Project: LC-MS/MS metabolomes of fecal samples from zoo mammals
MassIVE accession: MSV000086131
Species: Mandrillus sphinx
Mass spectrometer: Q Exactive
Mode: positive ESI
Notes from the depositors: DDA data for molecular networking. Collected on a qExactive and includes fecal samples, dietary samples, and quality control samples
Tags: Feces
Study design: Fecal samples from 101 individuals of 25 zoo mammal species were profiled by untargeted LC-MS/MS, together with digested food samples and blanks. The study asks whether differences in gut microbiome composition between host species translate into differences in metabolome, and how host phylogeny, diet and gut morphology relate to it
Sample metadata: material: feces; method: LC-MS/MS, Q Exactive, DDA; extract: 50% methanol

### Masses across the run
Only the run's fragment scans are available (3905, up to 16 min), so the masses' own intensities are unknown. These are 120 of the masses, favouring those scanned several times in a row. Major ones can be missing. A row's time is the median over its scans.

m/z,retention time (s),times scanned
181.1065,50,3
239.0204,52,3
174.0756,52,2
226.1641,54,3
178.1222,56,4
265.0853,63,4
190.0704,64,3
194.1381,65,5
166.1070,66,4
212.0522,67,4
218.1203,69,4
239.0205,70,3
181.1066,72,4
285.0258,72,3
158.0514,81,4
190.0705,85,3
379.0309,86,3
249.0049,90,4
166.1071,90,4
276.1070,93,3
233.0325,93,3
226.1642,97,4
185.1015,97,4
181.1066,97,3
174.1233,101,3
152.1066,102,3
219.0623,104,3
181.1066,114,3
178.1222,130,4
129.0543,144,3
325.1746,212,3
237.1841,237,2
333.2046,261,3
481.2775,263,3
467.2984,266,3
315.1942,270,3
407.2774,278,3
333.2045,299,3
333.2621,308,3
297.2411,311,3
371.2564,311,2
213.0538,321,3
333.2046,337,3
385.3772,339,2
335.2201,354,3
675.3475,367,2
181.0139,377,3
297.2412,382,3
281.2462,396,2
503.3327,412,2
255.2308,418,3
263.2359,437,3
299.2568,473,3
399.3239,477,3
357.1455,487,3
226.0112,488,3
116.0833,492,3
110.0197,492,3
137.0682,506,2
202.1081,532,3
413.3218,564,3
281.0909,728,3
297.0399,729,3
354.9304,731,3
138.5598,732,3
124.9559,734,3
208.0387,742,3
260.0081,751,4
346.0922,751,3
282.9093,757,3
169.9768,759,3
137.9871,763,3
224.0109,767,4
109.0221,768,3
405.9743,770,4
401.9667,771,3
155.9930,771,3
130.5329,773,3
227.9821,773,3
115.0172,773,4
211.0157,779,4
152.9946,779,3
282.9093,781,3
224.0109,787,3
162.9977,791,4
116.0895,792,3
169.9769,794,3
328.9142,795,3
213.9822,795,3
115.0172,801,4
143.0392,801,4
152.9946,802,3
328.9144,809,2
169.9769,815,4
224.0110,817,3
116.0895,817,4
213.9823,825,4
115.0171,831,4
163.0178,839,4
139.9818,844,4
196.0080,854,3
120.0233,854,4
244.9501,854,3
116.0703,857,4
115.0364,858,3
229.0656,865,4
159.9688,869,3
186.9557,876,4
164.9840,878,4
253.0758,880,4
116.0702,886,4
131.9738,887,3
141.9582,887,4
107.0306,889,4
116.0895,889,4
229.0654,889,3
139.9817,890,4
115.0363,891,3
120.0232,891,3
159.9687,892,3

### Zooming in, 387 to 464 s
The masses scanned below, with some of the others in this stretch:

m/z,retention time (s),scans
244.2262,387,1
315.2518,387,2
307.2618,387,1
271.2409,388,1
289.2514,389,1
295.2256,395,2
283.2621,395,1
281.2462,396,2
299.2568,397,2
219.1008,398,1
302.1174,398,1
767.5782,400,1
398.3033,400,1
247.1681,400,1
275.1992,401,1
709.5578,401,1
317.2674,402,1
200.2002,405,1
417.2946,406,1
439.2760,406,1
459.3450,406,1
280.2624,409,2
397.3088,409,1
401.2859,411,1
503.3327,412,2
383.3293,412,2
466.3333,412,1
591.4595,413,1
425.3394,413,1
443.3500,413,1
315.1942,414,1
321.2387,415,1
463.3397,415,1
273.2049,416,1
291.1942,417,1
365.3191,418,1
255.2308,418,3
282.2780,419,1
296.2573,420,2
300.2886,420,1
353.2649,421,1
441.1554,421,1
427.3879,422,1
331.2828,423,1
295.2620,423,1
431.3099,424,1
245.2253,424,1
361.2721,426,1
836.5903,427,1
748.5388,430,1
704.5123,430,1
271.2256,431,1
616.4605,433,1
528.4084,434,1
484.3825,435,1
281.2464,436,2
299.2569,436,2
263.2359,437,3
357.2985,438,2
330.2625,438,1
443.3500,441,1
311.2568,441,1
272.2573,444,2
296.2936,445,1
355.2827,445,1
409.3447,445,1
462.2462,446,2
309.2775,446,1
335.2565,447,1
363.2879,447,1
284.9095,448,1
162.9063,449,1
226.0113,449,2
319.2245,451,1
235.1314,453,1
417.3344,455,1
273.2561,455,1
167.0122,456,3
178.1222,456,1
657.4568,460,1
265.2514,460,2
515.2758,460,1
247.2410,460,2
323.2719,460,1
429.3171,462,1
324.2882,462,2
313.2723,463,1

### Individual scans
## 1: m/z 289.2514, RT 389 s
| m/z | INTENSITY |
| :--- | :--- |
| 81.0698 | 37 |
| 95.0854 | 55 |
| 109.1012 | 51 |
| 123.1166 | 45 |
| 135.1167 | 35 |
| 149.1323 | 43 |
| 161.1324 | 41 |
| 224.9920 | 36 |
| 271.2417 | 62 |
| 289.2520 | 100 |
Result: Composition C20H33O+; not identified further.
Fragment ions: 81.0698 C6H9+ | 95.0854 C7H11+ | 109.1012 C8H13+ | 123.1166 C9H15+ | 135.1167 C10H15+ | 149.1323 C11H17+ | 161.1324 C12H17+ | 271.2417 C20H31+ (H2O lost) | 289.2520 C20H33O+ precursor

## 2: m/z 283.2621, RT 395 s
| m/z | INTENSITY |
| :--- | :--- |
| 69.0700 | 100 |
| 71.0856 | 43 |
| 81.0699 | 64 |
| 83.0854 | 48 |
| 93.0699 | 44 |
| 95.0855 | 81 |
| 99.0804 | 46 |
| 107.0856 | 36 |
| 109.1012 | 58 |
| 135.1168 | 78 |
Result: C18H35O2+; most likely C18H34O2 as [M+H]+. No structure assigned.
Fragment ions: 69.0700 C5H9+ | 71.0856 C5H11+ | 81.0699 C6H9+ | 83.0854 C6H11+ | 93.0699 C7H9+ | 95.0855 C7H11+ | 99.0804 C6H11O+ | 107.0856 C8H11+ | 109.1012 C8H13+ | 135.1168 C10H15+

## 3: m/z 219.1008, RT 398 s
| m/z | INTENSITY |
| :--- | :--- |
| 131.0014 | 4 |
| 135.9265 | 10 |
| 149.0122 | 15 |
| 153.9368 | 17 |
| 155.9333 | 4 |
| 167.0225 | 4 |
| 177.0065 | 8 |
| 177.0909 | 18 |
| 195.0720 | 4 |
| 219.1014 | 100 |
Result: Composition C13H15O3+; not identified further. This scan alone may not settle the call.

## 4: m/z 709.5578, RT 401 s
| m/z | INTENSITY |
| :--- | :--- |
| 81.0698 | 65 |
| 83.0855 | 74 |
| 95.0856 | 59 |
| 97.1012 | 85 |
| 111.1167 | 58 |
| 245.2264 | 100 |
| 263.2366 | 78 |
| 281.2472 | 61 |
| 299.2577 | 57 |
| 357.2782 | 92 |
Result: Formula candidates: C42H77O8+ 0.82. If right, neutral C42H76O8, [M+H]+. Assuming C42H77O8+: assigned product ions: 357.2782 C24H37O2+, 299.2577 C18H35O3+, 281.2472 C18H33O2+, 263.2366 C18H31O+, 245.2264 C18H29+, 111.1167 C8H15+, 97.1012 C7H13+, 95.0856 C7H11+, 83.0855 C6H11+, 81.0698 C6H9+.

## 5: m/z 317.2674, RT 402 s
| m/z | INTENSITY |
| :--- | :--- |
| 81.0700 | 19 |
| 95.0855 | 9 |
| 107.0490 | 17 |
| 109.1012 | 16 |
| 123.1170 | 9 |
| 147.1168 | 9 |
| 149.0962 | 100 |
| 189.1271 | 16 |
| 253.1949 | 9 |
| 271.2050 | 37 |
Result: C18H37O4+; most likely C18H36O4 as [M+H]+. No structure assigned.
Fragment ions: 81.0700 C6H9+ | 95.0855 C7H11+ | 107.0490 C7H7O+ | 109.1012 C8H13+ | 123.1170 C9H15+ | 147.1168 C11H15+ | 149.0962 C10H13O+
Possible structures for C18H36O4 [M+H]+ (probability): 9,10-Dihydroxystearic acid, CCCCCCCCC(O)C(O)CCCCCCCC(=O)O, p=0.20 | other, p=0.80

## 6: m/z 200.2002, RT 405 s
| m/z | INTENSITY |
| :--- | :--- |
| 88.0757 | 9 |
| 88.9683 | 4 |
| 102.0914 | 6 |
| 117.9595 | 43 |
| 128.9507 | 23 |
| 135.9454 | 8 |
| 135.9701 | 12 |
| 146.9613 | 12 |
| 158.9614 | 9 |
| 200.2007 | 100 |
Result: Composition C12H26NO+; not identified further.

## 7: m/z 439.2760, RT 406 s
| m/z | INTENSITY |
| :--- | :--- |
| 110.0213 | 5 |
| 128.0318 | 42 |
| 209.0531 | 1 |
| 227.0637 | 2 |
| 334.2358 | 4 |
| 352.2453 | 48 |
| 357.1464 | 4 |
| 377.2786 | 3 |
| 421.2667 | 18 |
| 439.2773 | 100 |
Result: C21H40N2NaO6+; most likely C21H40N2O6 as [M+Na]+. No structure assigned.
Fragment ions: 110.0213 C3H5NNaO2+ | 128.0318 C3H7NNaO3+ | 227.0637 C7H12N2NaO5+ | 334.2358 C18H33NNaO3+ | 352.2453 C18H35NNaO4+ (C3H5NO2 lost) | 421.2667 C21H38N2NaO5+ (H2O lost) | 439.2773 C21H40N2NaO6+ precursor
Possible structures for C21H40N2O6 [M+Na]+ (probability): CCCCCCCCCCCCCC(O)CC(=O)NCC(=O)NC(CO)C(=O)O (in silico), p=0.07 | CC(C)CCCCCCCCCCC(O)CC(=O)NCC(=O)NC(CO)C(=O)O (in silico), p=0.05 | other, p=0.88

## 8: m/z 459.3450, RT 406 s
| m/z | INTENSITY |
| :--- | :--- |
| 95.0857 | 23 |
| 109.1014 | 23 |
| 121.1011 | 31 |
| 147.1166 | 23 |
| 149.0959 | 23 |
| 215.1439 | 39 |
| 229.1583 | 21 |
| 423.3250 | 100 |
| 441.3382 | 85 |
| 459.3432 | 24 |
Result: C29H47O4+; most likely C29H46O4 as [M+H]+. No structure assigned.
Fragment ions: 95.0857 C7H11+ | 109.1014 C8H13+ | 121.1011 C9H13+ | 147.1166 C11H15+ | 149.0959 C10H13O+ | 215.1439 C15H19O+ | 229.1583 C16H21O+ | 423.3250 C29H43O2+ (2 H2O lost) | 459.3432 C29H47O4+ precursor

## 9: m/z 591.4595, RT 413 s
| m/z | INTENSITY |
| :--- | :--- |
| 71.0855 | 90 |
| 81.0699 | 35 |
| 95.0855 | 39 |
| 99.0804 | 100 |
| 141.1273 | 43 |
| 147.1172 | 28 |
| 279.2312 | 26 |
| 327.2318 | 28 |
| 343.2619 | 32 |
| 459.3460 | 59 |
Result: Ion formula probably C36H63O6+.
Fragment ions: 71.0855 C5H11+ | 81.0699 C6H9+ | 95.0855 C7H11+ | 99.0804 C6H11O+ | 141.1273 C9H17O+ | 147.1172 C11H15+ | 279.2312 C18H31O2+ | 343.2619 C23H35O2+ | 459.3460 C29H47O4+

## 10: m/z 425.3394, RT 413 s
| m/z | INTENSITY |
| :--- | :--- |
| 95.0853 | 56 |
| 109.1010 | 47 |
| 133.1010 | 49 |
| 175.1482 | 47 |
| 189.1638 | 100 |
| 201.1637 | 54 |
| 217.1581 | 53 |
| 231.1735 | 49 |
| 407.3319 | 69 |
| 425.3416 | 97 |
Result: Composition C29H45O2+; not identified further.
Fragment ions: 95.0853 C7H11+ | 109.1010 C8H13+ | 133.1010 C10H13+ | 175.1482 C13H19+ | 189.1638 C14H21+ | 201.1637 C15H21+ | 217.1581 C15H21O+ | 231.1735 C16H23O+ | 407.3319 C29H43O+ (H2O lost) | 425.3416 C29H45O2+ precursor

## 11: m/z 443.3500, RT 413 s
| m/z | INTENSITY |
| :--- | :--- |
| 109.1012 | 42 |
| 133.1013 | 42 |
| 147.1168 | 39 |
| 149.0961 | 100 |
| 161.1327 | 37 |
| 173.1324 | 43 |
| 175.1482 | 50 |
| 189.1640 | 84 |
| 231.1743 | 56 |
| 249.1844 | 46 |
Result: C29H47O3+; most likely C29H46O3 as [M+H]+. No structure assigned.
Fragment ions: 109.1012 C8H13+ | 133.1013 C10H13+ | 147.1168 C11H15+ | 149.0961 C10H13O+ | 161.1327 C12H17+ | 173.1324 C13H17+ | 175.1482 C13H19+ | 189.1640 C14H21+ | 231.1743 C16H23O+ | 249.1844 C16H25O2+
Possible structures for C29H46O3 [M+H]+ (probability): Clerodolone, C=C(C)C1(O)CCC2CCC3(C)C(C(=O)CC4C5(C)CCC(O)C(C)(C)C5CCC43C)C21, p=0.06 | CC1(C)CC2=C3CC(=O)C4C5(C)CCC(O)C(C)(C)C5CCC4(C)C3(C)CCC2C(O)C1, p=0.05 | CC1(C)CCC2(O)C(=O)CC3(C)C(=CCC4C5(C)CCC(O)C(C)(C)C5CCC43C)C2C1, p=0.04 | CC1(O)CCC2(C)CCC3(C)C(=CC(=O)C4C5(C)CCC(O)C(C)(C)C5CCC43C)C2C1, p=0.03 | other, p=0.82

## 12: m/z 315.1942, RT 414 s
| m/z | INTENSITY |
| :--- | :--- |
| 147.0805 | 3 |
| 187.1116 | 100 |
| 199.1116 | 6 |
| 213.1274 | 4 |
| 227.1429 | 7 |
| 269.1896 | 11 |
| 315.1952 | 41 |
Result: [M+H]+, C20H26O3, CC(C)c1ccc2c(c1)C(=O)CC1C(C)(C(=O)O)CCCC21C, 1,4a-dimethyl-9-oxo-7-propan-2-yl-3,4,10,10a-tetrahydro-2H-phenanthrene-1-carboxylic acid [level 2].
Fragment ions: 147.0805 C10H11O+ | 187.1116 C13H15O+ | 199.1116 C14H15O+ | 213.1274 C15H17O+ | 227.1429 C16H19O+ (C4H8O2 lost) | 269.1896 C19H25O+ (CH2O2 lost) | 315.1952 C20H27O3+ precursor

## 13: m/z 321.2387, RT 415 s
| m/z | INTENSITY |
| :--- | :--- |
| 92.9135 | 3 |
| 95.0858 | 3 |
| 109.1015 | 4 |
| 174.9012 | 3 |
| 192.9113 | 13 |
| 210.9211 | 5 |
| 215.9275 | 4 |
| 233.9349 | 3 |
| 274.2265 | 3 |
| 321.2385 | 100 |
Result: Composition C18H34NaO3+; not identified further. This ion alone may not settle the call.

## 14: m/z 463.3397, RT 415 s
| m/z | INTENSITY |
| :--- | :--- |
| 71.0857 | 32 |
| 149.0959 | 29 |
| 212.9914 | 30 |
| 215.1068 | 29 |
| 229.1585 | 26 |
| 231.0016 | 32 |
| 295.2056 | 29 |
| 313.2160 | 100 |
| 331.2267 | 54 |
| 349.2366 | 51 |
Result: Composition C28H47O5+; not identified further.
Fragment ions: 71.0857 C5H11+ | 149.0959 C10H13O+ | 215.1068 C14H15O2+ | 229.1585 C16H21O+ | 331.2267 C21H31O3+ | 349.2366 C21H33O4+

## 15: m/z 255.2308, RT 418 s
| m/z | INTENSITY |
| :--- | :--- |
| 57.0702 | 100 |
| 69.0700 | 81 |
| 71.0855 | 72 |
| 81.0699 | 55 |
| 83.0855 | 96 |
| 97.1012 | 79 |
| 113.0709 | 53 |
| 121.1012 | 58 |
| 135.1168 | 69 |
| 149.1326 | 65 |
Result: Composition C16H31O2+; not identified further. Class: Fatty Acyls.
Fragment ions: 57.0702 C4H9+ | 69.0700 C5H9+ | 71.0855 C5H11+ | 81.0699 C6H9+ | 83.0855 C6H11+ | 97.1012 C7H13+ | 121.1012 C9H13+ | 135.1168 C10H15+

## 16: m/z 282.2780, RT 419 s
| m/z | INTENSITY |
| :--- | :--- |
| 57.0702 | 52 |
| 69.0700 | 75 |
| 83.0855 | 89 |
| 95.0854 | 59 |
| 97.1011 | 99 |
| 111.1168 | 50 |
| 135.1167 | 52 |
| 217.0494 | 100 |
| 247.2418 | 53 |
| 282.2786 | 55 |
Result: Composition C18H36NO+; not identified further. Class: Fatty Acyls.
Fragment ions: 57.0702 C4H9+ | 69.0700 C5H9+ | 83.0855 C6H11+ | 95.0854 C7H11+ | 97.1011 C7H13+ | 111.1168 C8H15+ | 135.1167 C10H15+ | 247.2418 C18H31+ (H2O + NH3 lost) | 282.2786 C18H36NO+ precursor

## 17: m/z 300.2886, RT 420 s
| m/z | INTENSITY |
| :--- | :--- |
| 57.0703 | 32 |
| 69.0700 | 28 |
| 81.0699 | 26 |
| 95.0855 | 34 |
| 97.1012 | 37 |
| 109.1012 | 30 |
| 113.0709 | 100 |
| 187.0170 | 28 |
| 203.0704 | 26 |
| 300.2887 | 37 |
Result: Composition C18H38NO2+; not identified further.

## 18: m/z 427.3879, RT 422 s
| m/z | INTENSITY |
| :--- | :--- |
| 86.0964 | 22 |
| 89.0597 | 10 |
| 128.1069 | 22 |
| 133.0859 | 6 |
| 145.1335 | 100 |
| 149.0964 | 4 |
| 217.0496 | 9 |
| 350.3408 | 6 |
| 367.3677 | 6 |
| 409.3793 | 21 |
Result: C25H51N2O3+; most likely C25H50N2O3 as [M+H]+. No structure assigned.
Fragment ions: 86.0964 C5H12N+ | 128.1069 C7H14NO+ | 145.1335 C7H17N2O+ | 350.3408 C23H44NO+ (C2H7NO2 lost) | 367.3677 C23H47N2O+ (C2H4O2 lost) | 409.3793 C25H49N2O2+ (H2O lost)
Possible structures for C25H50N2O3 [M+H]+ (probability): CCCCCCC(O)CCCCCCCCCCC(=O)NCCCCCNC(C)=O (in silico), p=0.13 | other, p=0.87

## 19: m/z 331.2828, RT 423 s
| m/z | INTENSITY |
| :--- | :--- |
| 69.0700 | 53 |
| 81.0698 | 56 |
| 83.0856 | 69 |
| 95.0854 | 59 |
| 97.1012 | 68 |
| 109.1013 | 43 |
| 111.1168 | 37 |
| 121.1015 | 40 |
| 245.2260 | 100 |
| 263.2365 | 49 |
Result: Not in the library, but it fragments like Neodihydroprotolichesterinic acid (CC1C(=O)OC(CCCCCCCCCC(C)(C)C)C1C(=O)O) offset by +4.0313 = +H4. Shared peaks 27, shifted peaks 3. That gives C19H38O4 ([M+H]+). The formula is firmer than the structure.
Fragment ions: 69.0700 C5H9+ | 81.0698 C6H9+ | 83.0856 C6H11+ | 95.0854 C7H11+ | 97.1012 C7H13+ | 109.1013 C8H13+ | 111.1168 C8H15+ | 121.1015 C9H13+ | 245.2260 C18H29+ | 263.2365 C18H31O+

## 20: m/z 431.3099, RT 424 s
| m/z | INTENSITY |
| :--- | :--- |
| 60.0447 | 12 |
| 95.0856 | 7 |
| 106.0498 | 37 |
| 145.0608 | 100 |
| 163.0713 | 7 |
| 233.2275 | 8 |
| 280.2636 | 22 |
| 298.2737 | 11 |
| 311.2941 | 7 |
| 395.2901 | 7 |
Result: C22H43N2O6+; most likely C22H42N2O6 as [M+H]+. No structure assigned.
Fragment ions: 60.0447 C2H6NO+ | 95.0856 C7H11+ | 106.0498 C3H8NO3+ | 145.0608 C5H9N2O3+ | 163.0713 C5H11N2O4+ | 280.2636 C18H34NO+ | 298.2737 C18H36NO2+ | 311.2941 C20H39O2+ | 395.2901 C22H39N2O4+ (2 H2O lost)

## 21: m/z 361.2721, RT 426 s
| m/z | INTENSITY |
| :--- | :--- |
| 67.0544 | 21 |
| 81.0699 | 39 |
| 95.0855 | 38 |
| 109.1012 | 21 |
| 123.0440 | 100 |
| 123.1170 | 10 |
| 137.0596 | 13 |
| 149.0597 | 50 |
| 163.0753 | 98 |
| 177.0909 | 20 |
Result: Composition C23H37O3+; not identified further.
Fragment ions: 67.0544 C5H7+ | 81.0699 C6H9+ | 95.0855 C7H11+ | 109.1012 C8H13+ | 123.0440 C7H7O2+ | 123.1170 C9H15+ | 137.0596 C8H9O2+ | 149.0597 C9H9O2+ | 163.0753 C10H11O2+ | 177.0909 C11H13O2+

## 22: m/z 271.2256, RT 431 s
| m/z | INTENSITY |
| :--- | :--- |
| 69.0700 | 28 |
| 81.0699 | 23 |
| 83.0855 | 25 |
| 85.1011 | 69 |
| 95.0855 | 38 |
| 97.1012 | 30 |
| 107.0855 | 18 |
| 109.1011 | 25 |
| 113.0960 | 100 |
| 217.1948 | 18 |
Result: C16H31O3+; most likely C16H30O3 as [M+H]+. No structure assigned.
Fragment ions: 69.0700 C5H9+ | 81.0699 C6H9+ | 83.0855 C6H11+ | 85.1011 C6H13+ | 95.0855 C7H11+ | 97.1012 C7H13+ | 107.0855 C8H11+ | 109.1011 C8H13+ | 113.0960 C7H13O+ | 217.1948 C16H25+ (3 H2O lost)

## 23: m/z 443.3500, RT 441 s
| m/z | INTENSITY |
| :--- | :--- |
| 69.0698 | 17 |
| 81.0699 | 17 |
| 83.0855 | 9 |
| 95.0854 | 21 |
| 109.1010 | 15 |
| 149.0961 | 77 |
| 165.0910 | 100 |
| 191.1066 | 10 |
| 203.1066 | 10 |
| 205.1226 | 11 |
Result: Composition C29H47O3+; not identified further.
Fragment ions: 69.0698 C5H9+ | 81.0699 C6H9+ | 83.0855 C6H11+ | 95.0854 C7H11+ | 109.1010 C8H13+ | 149.0961 C10H13O+ | 165.0910 C10H13O2+ | 191.1066 C12H15O2+ | 203.1066 C13H15O2+ | 205.1226 C13H17O2+

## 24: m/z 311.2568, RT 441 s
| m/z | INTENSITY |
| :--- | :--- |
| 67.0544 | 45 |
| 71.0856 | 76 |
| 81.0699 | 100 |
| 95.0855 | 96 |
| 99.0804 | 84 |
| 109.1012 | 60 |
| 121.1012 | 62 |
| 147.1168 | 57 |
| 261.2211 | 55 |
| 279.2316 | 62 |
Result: Composition C19H35O3+; not identified further. Class: Fatty Acyls.
Fragment ions: 67.0544 C5H7+ | 71.0856 C5H11+ | 81.0699 C6H9+ | 95.0855 C7H11+ | 99.0804 C6H11O+ | 109.1012 C8H13+ | 121.1012 C9H13+ | 147.1168 C11H15+ | 261.2211 C18H29O+ | 279.2316 C18H31O2+ (CH4O lost)

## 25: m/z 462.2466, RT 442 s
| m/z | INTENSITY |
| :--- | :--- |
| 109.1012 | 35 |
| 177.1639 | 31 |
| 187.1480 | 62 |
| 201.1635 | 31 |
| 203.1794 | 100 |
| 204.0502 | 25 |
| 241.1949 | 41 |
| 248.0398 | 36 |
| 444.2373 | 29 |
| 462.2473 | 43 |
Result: Ion C25H36NO7+; neutral C25H35NO7, RDBE 9; structure open.
Fragment ions: 109.1012 C8H13+ | 177.1639 C13H21+ | 187.1480 C14H19+ | 201.1635 C15H21+ | 203.1794 C15H23+ | 204.0502 C7H10NO6+ | 241.1949 C18H25+ | 444.2373 C25H34NO6+ (H2O lost) | 462.2473 C25H36NO7+ precursor

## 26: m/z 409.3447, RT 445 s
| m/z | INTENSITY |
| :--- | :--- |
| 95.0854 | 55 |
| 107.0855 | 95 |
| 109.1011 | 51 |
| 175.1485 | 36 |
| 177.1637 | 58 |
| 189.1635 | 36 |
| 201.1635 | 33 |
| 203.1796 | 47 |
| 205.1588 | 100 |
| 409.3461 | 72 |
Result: Composition C29H45O+; not identified further.
Fragment ions: 95.0854 C7H11+ | 107.0855 C8H11+ | 109.1011 C8H13+ | 175.1485 C13H19+ | 177.1637 C13H21+ | 189.1635 C14H21+ | 201.1635 C15H21+ | 203.1796 C15H23+ | 205.1588 C14H21O+ | 409.3461 C29H45O+ precursor

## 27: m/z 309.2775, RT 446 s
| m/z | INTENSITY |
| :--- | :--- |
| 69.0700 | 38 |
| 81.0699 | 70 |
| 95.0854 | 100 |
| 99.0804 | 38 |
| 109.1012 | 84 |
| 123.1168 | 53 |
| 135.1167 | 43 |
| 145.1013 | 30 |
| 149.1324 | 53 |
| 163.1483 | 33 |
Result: Composition C20H37O2+; not identified further.
Fragment ions: 69.0700 C5H9+ | 81.0699 C6H9+ | 95.0854 C7H11+ | 99.0804 C6H11O+ | 109.1012 C8H13+ | 123.1168 C9H15+ | 135.1167 C10H15+ | 145.1013 C11H13+ | 149.1324 C11H17+ | 163.1483 C12H19+

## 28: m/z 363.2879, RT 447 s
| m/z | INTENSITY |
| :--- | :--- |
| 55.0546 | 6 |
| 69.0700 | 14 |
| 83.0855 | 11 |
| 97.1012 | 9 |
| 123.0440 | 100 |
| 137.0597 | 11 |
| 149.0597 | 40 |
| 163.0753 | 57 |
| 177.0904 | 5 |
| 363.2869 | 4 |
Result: Composition C23H39O3+; not identified further.
Fragment ions: 55.0546 C4H7+ | 69.0700 C5H9+ | 83.0855 C6H11+ | 97.1012 C7H13+ | 123.0440 C7H7O2+ | 137.0597 C8H9O2+ | 149.0597 C9H9O2+ | 163.0753 C10H11O2+ | 177.0904 C11H13O2+ | 363.2869 C23H39O3+ precursor

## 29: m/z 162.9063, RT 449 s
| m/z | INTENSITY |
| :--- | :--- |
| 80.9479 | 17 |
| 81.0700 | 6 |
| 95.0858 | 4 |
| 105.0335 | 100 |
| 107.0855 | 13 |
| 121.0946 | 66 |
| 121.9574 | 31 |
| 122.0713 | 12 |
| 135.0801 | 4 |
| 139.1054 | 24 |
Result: Unknown.

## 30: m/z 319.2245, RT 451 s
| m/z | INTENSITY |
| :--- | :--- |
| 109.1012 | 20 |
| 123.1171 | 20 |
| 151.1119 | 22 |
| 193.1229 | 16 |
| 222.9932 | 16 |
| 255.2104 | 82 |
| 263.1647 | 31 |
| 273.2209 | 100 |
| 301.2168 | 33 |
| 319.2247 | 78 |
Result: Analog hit: 7-hydroxy-1,4a-dimethyl-9-oxo-7-propan-2-yl-2,3,4,4b,5,6,10,10a-octahydrophenanthrene-1-carboxylic acid | CC(C)C1(O)C=C2C(=O)CC3C(C)(C(=O)O)CCCC3(C)C2CC1 | [M+H-H2O]+ | delta +2.0157 | +H2. (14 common, 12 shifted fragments) That gives C20H31O3+. Treat the relationship as a lead only.
Fragment ions: 109.1012 C8H13+ | 123.1171 C9H15+ | 151.1119 C10H15O+ | 255.2104 C19H27+ (CH2O2 + H2O lost) | 263.1647 C16H23O3+ (C4H8 lost) | 273.2209 C19H29O+ (CH2O2 lost) | 301.2168 C20H29O2+ (H2O lost) | 319.2247 C20H31O3+ precursor

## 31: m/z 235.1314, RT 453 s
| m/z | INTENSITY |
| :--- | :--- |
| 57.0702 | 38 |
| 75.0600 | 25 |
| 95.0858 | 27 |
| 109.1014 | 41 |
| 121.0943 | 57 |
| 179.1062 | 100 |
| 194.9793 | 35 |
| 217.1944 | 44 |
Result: Ion formula probably C14H19O3+. Possibly formed in the source.
Fragment ions: 57.0702 C4H9+ | 95.0858 C7H11+ | 109.1014 C8H13+ | 179.1062 C11H15O2+ (C3H4O lost)

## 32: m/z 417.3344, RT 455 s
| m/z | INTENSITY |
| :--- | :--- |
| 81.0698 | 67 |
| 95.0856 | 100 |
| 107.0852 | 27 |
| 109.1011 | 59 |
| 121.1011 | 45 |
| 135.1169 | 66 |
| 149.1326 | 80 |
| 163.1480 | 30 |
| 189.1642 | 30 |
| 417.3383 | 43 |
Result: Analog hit: Lithocholic acid | CC(CCC(=O)O)C1CCC2C3CCC4CC(O)CCC4(C)C3CCC12C | [M+H-H2O]+ | delta +58.0419 | +C3H6O. (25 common, 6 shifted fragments) Ion formula C27H45O3+. The formula is firmer than the structure.
Fragment ions: 81.0698 C6H9+ | 95.0856 C7H11+ | 107.0852 C8H11+ | 109.1011 C8H13+ | 121.1011 C9H13+ | 135.1169 C10H15+ | 149.1326 C11H17+ | 163.1480 C12H19+ | 189.1642 C14H21+ | 417.3383 C27H45O3+ precursor

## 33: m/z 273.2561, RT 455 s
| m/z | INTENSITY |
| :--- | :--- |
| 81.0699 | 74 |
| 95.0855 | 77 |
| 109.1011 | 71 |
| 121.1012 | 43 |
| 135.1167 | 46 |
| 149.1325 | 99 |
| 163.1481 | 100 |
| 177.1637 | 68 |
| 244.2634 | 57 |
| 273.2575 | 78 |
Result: Composition C20H33+; not identified further.
Fragment ions: 81.0699 C6H9+ | 95.0855 C7H11+ | 109.1011 C8H13+ | 121.1012 C9H13+ | 135.1167 C10H15+ | 149.1325 C11H17+ | 163.1481 C12H19+ | 177.1637 C13H21+ (C7H12 lost) | 273.2575 C20H33+ precursor

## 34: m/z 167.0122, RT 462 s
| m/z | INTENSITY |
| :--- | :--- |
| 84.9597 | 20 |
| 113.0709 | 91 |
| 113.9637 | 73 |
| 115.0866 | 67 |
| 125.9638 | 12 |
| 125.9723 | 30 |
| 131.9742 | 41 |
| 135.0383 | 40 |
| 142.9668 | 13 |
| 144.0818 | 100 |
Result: Reads as inorganic or metal-containing ion. This scan alone may not settle the call.

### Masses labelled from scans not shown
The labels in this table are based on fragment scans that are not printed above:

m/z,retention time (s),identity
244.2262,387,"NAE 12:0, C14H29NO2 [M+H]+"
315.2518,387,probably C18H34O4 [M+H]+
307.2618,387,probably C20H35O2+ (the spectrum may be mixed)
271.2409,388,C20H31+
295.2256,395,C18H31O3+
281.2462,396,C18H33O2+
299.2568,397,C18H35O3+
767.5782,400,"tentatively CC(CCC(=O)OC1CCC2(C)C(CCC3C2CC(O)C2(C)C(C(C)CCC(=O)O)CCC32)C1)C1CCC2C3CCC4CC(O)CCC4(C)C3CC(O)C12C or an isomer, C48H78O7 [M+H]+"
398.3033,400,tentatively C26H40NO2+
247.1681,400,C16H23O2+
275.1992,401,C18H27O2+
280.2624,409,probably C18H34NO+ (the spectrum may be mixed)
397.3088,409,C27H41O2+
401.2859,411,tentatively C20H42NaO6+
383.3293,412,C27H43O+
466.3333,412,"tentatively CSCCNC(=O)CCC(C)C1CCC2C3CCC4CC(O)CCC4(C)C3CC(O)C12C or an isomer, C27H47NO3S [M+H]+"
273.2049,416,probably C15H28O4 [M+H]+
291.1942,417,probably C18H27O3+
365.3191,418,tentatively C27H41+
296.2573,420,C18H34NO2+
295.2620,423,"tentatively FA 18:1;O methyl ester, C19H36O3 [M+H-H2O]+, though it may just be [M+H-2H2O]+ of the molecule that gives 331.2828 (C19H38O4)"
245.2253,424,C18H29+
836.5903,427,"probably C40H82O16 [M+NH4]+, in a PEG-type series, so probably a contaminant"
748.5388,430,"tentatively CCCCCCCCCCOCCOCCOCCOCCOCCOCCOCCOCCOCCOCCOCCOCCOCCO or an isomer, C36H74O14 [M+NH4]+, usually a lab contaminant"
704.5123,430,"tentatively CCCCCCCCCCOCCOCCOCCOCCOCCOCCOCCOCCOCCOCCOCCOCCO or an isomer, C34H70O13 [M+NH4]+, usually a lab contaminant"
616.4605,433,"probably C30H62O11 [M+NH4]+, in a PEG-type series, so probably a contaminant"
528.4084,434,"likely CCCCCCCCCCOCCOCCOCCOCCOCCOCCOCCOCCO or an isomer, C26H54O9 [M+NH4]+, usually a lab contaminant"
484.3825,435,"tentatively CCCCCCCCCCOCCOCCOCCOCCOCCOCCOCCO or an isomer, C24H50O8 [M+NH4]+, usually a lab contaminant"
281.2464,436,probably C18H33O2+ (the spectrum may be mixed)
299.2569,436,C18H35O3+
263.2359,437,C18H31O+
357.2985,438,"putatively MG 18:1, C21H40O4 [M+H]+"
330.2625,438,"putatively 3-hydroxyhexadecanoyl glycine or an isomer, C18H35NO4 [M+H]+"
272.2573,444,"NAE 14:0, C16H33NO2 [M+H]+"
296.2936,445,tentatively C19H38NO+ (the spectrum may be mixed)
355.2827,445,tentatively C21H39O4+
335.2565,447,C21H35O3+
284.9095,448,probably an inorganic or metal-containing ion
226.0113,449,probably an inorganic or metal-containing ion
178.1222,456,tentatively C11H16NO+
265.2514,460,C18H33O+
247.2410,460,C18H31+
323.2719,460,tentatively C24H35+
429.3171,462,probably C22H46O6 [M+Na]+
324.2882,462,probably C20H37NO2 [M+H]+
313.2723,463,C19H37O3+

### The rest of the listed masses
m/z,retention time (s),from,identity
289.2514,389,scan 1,C20H33O+
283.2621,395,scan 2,probably C18H34O2 [M+H]+
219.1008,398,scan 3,probably C13H15O3+
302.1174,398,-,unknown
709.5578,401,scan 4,unknown
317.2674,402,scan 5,probably C18H36O4 [M+H]+
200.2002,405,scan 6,probably C12H26NO+
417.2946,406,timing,probably [M+H]+ of the molecule that gives 439.2760 (C21H40N2O6)
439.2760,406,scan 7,probably C21H40N2O6 [M+Na]+
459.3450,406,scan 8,probably C29H46O4 [M+H]+
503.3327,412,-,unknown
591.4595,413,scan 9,tentatively C36H63O6+
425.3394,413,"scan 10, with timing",probably [M+H-H2O]+ of the molecule that gives 443.3500 (C29H46O3)
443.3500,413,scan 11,probably C29H46O3 [M+H]+
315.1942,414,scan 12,"putatively 1,4a-dimethyl-9-oxo-7-propan-2-yl-3,4,10,10a-tetrahydro-2H-phenanthrene-1-carboxylic acid, C20H26O3 [M+H]+"
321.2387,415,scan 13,probably C18H34NaO3+
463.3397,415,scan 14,C28H47O5+
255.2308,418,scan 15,C16H31O2+
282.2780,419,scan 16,C18H36NO+
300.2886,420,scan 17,probably C18H38NO2+
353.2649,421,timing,probably [M+Na]+ of the molecule that gives 331.2828 (C19H38O4)
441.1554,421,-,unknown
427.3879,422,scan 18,probably C25H50N2O3 [M+H]+
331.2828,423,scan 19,probably C19H38O4 [M+H]+
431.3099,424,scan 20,probably C22H42N2O6 [M+H]+
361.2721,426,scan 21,C23H37O3+
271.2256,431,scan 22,probably C16H30O3 [M+H]+
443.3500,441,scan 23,C29H47O3+
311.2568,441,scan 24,C19H35O3+
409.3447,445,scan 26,C29H45O+
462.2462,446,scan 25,C25H36NO7+
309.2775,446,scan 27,C20H37O2+
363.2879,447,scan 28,C23H39O3+
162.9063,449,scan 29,unknown
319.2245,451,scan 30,C20H31O3+
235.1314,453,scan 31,tentatively C14H19O3+
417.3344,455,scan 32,C27H45O3+
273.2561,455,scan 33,C20H33+
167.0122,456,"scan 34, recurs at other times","probably an inorganic or metal-containing ion (perhaps background, or a peak's tail)"
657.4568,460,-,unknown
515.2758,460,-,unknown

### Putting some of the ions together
- At 406 s, 2 masses probably come from one molecule, C21H40N2O6: 439.2760 [M+Na]+ and 417.2946 [M+H]+.
- At 413 s, 2 masses probably come from one molecule, C29H46O3: 443.3500 [M+H]+ and 425.3394 [M+H-H2O]+.
- At 423 s, 2 masses probably come from one molecule, C19H38O4: 331.2828 [M+H]+ and 353.2649 [M+Na]+.